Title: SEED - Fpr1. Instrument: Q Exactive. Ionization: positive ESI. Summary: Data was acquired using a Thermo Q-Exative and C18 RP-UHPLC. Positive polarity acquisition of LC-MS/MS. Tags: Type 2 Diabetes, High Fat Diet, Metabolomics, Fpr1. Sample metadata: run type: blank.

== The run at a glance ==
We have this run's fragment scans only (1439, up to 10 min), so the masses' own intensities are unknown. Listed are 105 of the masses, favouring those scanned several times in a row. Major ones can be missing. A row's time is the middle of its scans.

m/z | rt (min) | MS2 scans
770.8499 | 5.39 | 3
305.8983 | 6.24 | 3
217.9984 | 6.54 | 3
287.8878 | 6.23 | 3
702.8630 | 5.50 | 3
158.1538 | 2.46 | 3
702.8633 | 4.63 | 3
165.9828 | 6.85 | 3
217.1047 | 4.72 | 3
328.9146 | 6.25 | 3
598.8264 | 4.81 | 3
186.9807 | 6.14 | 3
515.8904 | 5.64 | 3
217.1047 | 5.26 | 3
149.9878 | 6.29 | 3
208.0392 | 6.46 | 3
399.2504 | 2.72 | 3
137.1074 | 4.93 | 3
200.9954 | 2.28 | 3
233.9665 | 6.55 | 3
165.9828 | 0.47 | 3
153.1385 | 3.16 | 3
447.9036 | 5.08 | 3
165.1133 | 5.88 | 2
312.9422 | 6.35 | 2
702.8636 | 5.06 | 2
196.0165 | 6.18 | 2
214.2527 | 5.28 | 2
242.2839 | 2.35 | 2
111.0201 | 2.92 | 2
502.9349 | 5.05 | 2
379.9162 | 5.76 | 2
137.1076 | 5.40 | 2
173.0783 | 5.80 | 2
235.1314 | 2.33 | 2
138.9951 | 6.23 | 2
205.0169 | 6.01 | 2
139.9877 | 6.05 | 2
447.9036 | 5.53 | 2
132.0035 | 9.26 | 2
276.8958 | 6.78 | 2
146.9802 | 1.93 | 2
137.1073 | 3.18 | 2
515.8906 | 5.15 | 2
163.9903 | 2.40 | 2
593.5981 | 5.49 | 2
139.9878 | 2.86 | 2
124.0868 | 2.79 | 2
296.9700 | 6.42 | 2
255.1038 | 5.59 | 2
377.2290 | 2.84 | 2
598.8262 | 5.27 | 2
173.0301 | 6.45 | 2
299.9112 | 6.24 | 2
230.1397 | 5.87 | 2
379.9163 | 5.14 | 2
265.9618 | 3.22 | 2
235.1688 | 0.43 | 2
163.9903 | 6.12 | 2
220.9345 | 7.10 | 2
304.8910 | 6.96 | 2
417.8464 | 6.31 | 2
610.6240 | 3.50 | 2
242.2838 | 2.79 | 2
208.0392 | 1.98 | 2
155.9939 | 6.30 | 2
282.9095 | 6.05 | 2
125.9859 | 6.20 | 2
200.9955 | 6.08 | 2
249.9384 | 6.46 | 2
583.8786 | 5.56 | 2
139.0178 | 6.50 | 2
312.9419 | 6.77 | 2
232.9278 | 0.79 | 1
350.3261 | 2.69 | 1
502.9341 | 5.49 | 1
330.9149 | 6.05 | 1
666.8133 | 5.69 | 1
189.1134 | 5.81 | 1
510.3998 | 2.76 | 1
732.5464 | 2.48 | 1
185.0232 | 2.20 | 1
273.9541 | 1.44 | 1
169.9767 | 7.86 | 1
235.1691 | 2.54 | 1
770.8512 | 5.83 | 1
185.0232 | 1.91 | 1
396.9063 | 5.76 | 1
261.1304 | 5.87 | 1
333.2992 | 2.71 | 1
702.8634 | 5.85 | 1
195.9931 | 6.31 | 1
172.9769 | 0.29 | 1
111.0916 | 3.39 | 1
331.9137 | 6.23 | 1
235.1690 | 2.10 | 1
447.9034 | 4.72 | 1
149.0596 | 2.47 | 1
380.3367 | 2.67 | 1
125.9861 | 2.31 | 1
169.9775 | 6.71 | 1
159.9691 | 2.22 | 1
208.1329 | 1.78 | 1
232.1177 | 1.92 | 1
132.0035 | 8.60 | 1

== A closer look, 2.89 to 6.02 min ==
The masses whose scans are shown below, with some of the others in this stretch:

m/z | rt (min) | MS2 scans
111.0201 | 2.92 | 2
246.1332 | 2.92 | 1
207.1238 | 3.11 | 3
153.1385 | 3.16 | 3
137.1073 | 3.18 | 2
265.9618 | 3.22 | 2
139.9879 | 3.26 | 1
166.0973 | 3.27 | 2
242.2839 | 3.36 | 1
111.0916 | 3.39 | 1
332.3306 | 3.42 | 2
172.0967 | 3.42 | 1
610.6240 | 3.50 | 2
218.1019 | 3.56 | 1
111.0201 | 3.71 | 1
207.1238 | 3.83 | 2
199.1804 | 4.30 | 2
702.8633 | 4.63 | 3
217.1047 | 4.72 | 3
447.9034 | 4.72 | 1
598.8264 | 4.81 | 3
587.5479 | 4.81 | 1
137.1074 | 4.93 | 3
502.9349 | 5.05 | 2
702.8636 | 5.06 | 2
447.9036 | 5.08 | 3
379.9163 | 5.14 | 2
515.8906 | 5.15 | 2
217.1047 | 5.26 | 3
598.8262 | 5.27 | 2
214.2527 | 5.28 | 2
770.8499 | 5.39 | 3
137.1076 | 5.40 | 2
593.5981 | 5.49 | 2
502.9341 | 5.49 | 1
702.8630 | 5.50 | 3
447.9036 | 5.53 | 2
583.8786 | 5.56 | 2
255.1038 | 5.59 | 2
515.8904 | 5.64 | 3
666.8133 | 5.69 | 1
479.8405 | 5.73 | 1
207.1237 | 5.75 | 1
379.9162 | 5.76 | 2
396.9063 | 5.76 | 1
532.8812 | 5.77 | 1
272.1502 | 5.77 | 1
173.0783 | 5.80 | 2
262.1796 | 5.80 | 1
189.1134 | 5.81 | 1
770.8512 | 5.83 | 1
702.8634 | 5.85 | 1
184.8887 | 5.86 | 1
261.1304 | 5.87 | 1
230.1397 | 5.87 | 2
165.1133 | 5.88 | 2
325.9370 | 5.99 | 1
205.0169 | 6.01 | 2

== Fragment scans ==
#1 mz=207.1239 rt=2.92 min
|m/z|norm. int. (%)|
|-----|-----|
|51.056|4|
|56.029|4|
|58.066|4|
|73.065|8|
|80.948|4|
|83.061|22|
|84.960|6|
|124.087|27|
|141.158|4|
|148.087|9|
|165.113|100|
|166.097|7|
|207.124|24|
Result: Composition C10H15N4O+; not identified further.
Peak formulas, by exact mass:
- 207.124: precursor
- 166.097: C8H12N3O+
- 165.113: C8H13N4+
- 148.087: C8H10N3+
- 124.087: C6H10N3+
- 83.061: C4H7N2+
- 73.065: C4H9O+

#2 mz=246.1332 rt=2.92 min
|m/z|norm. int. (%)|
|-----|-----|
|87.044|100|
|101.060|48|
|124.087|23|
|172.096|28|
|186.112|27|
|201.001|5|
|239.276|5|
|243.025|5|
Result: Ion C11H20NO5+, likely [M+H]+ of C11H19NO5; structure open. Likely class: Carboxylic acids and derivatives.
Peak formulas, by exact mass:
- 186.112: C9H16NO3+
- 172.096: C8H14NO3+
- 101.060: C5H9O2+
- 87.044: C4H7O2+
Candidates for C11H19NO5 [M+H]+, with the chance of each:
- CCC(=O)OCCN(CCOC(C)=O)C(C)=O (in silico) (0.14)
- CCC(=O)N(CCOC(C)=O)CCOC(C)=O (in silico) (0.05)
- other (0.81)

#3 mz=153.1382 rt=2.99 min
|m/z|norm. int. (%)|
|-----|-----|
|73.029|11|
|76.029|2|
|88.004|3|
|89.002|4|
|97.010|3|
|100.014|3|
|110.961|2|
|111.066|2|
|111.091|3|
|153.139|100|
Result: Composition C9H17N2+; not identified further. A better scan would help confirm this.

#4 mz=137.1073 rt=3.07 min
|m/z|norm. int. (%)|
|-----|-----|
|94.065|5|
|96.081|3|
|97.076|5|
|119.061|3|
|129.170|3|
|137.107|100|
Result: Composition C8H13N2+; not identified further.
Peak formulas, by exact mass:
- 137.107: precursor
- 97.076: C5H9N2+
- 96.081: C6H10N+
- 94.065: C6H8N+

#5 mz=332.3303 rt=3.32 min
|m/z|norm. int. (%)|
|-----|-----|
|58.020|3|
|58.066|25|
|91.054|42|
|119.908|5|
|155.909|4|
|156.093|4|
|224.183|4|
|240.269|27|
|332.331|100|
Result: Benzyl-dimethyl-tetradecylammonium, CCCCCCCCCCCCCC[N+](C)(C)Cc1ccccc1 or a close isomer (C23H42N, [M]+). Likely class: Benzene and substituted derivatives.
Peak formulas, by exact mass:
- 332.331: precursor
- 240.269: C16H34N+
- 91.054: C7H7+
- 58.066: C3H8N+
Candidates for C23H42N [M]+, with the chance of each:
- Benzyl-dimethyl-tetradecylammonium, CCCCCCCCCCCCCC[N+](C)(C)Cc1ccccc1 (0.47)
- other (0.53)

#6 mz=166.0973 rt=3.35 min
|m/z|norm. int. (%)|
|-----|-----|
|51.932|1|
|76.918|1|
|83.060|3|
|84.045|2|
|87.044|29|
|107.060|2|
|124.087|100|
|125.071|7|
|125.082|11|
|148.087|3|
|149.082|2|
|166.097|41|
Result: Ion C8H12N3O+, likely [M+H]+ of C8H11N3O; structure open.
Peak formulas, by exact mass:
- 166.097: precursor
- 125.071: C6H9N2O+
- 124.087: C6H10N3+
Candidates for C8H11N3O [M+H]+, with the chance of each:
- N-(2,5-dimethylpyrimidin-4-yl)acetamide, CC(=O)Nc1nc(C)ncc1C (in silico) (0.07)
- N-(4,6-dimethylpyrimidin-2-yl)acetamide, CC(=O)Nc1nc(C)cc(C)n1 (0.05)
- other (0.88)

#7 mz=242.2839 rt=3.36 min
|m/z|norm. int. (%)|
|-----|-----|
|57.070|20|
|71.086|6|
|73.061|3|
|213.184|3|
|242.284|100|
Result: Composition C16H36N+; not identified further. Likely class: Organonitrogen compounds.
Peak formulas, by exact mass:
- 242.284: precursor
- 71.086: C5H11+
- 57.070: C4H9+

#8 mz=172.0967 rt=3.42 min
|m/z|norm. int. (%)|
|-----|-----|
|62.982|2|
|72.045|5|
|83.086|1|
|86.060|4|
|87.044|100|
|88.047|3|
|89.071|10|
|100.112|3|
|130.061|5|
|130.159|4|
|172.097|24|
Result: Composition C8H14NO3+; not identified further.
Peak formulas, by exact mass:
- 172.097: precursor
- 87.044: C4H7O2+
- 72.045: C3H6NO+

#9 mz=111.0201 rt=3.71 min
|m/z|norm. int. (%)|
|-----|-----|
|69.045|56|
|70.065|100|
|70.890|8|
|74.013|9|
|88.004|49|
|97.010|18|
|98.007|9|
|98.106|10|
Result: No confident formula. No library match.

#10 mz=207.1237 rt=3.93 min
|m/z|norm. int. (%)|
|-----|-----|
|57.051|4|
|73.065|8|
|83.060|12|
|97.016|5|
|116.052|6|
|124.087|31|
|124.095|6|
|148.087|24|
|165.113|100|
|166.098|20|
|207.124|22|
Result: Ion C10H15N4O+, likely [M+H]+ of C10H14N4O; structure open.
Peak formulas, by exact mass:
- 207.124: precursor
- 166.098: C8H12N3O+
- 165.113: C8H13N4+
- 148.087: C8H10N3+
- 124.087: C6H10N3+
- 83.060: C4H7N2+
- 73.065: C4H9O+

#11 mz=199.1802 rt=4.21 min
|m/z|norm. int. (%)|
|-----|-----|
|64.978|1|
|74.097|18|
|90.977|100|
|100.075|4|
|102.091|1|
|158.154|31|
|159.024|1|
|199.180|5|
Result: Ion formula probably C11H23N2O+. Much of the strong signal is not assigned to this ion.

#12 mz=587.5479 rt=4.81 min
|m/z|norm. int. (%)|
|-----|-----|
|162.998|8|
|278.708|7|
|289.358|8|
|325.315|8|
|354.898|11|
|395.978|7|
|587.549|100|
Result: Ion formula probably C36H72N2NaO2+. This ion alone may not settle the call.

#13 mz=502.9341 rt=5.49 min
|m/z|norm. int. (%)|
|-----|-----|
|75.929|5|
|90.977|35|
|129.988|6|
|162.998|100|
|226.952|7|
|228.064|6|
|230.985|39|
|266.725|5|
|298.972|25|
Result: Reads as inorganic or metal-containing ion.

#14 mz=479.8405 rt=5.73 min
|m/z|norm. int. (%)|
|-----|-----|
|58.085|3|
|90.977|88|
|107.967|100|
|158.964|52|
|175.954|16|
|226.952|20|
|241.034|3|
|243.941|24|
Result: Reads as inorganic or metal-containing ion.

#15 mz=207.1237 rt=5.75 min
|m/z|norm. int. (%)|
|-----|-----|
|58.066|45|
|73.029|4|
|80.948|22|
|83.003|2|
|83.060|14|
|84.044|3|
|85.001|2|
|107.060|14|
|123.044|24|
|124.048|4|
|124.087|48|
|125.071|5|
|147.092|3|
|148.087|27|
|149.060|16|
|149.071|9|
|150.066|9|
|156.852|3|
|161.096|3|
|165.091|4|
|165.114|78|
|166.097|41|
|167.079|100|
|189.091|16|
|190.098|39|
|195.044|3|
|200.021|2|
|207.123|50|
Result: Composition C10H15N4O+; not identified further.
Peak formulas, by exact mass:
- 207.123: precursor
- 190.098: C10H12N3O+
- 166.097: C8H12N3O+
- 165.114: C8H13N4+
- 150.066: C7H8N3O+
- 149.071: C8H9N2O+
- 148.087: C8H10N3+
- 125.071: C6H9N2O+
- 124.087: C6H10N3+
- 107.060: C6H7N2+
- 83.060: C4H7N2+
- 58.066: C3H8N+

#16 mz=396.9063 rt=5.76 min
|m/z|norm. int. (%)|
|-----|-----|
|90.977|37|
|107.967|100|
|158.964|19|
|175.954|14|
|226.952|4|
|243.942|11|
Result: Reads as inorganic or metal-containing ion.

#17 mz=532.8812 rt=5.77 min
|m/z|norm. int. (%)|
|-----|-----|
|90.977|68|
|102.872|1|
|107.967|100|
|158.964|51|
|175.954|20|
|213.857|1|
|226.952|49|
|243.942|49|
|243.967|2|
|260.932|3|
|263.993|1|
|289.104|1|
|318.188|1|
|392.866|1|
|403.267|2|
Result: Reads as inorganic or metal-containing ion.

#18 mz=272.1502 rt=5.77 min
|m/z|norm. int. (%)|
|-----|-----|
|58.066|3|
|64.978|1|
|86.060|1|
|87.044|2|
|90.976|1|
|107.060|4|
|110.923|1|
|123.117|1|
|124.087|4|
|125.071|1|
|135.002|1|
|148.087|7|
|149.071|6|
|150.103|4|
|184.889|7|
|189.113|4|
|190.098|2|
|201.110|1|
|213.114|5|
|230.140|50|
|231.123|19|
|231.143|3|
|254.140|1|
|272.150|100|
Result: Precursor loses C2H2O to 230.140. No confident formula. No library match.

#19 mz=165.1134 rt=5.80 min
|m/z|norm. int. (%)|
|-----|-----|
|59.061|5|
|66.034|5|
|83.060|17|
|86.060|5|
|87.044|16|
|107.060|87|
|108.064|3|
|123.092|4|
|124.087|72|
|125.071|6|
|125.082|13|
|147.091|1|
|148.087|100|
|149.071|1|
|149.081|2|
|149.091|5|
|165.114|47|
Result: Composition C8H13N4+; not identified further.
Peak formulas, by exact mass:
- 165.114: precursor
- 148.087: C8H10N3+
- 125.082: C5H9N4+
- 124.087: C6H10N3+
- 123.092: C7H11N2+
- 107.060: C6H7N2+
- 83.060: C4H7N2+
- 66.034: C4H4N+
- 59.061: C2H7N2+

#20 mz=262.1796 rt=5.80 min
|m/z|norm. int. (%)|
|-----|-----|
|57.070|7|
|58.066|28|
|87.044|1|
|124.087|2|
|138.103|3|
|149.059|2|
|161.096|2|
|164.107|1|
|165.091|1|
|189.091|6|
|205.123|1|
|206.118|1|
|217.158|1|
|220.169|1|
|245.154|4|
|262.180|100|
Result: Composition C16H24NO2+; not identified further.
Peak formulas, by exact mass:
- 262.180: precursor
- 245.154: C16H21O2+
- 220.169: C14H22NO+
- 206.118: C12H16NO2+
- 205.123: C13H17O2+
- 189.091: C12H13O2+
- 165.091: C10H13O2+
- 161.096: C11H13O+
- 149.059: C9H9O2+
- 58.066: C3H8N+
- 57.070: C4H9+

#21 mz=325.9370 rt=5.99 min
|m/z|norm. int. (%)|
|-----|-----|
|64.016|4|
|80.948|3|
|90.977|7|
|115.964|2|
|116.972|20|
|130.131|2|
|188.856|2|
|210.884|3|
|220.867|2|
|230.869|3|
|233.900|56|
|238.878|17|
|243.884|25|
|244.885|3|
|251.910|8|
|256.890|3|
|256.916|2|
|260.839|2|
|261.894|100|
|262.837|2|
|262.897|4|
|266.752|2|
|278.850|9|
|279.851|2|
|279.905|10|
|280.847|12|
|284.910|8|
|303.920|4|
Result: Reads as inorganic or metal-containing ion.

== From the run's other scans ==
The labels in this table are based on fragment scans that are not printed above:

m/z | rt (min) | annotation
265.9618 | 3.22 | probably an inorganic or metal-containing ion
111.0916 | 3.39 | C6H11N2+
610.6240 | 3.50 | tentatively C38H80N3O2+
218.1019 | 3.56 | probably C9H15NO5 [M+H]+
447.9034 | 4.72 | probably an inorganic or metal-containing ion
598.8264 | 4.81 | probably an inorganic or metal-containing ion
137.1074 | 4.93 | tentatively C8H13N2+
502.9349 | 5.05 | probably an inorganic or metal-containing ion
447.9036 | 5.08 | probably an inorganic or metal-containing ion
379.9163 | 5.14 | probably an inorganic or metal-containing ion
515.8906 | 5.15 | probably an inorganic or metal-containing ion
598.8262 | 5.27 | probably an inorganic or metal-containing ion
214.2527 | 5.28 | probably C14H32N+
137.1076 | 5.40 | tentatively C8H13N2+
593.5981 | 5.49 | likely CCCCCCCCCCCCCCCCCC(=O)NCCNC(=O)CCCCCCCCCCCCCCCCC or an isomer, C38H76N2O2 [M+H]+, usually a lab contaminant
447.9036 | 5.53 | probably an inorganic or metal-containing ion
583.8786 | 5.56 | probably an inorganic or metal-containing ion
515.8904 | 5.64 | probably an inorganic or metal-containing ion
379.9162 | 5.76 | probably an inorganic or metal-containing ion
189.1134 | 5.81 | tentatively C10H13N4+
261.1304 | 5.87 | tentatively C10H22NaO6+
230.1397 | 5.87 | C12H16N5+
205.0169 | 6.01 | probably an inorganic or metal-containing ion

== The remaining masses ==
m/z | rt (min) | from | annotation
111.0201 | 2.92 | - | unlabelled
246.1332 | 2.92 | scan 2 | probably C11H19NO5 [M+H]+
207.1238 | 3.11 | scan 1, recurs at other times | C10H15N4O+ (perhaps background, or a peak's tail)
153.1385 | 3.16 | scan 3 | probably C9H17N2+
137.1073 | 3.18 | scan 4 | C8H13N2+
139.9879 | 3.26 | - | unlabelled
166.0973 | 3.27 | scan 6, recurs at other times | probably C8H11N3O [M+H]+ (perhaps background, or a peak's tail)
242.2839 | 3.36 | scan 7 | C16H36N+
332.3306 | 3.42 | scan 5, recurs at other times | Benzyl-dimethyl-tetradecylammonium or an isomer, C23H42N [M]+, usually a lab contaminant (perhaps background, or a peak's tail)
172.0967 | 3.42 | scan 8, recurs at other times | C8H14NO3+ (perhaps background, or a peak's tail)
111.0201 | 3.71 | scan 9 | unlabelled
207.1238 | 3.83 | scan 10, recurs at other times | probably C10H14N4O [M+H]+ (perhaps background, or a peak's tail)
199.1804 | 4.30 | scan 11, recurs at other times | tentatively C11H23N2O+ (the spectrum may be mixed) (perhaps background, or a peak's tail)
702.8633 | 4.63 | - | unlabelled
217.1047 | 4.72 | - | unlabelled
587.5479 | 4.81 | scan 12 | tentatively C36H72N2NaO2+
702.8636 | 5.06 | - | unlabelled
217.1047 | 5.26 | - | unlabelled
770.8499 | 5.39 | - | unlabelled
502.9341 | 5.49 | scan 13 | probably an inorganic or metal-containing ion
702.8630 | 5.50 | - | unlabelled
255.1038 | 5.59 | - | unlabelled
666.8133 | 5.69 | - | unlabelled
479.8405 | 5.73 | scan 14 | probably an inorganic or metal-containing ion
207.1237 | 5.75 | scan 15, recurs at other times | C10H15N4O+ (perhaps background, or a peak's tail)
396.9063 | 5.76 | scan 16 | probably an inorganic or metal-containing ion
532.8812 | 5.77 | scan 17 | probably an inorganic or metal-containing ion
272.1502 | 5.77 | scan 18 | unlabelled
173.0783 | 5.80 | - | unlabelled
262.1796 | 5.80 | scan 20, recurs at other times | C16H24NO2+ (perhaps background, or a peak's tail)
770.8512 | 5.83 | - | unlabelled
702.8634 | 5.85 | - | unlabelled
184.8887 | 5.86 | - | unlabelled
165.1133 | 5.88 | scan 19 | C8H13N4+
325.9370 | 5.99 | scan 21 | probably an inorganic or metal-containing ion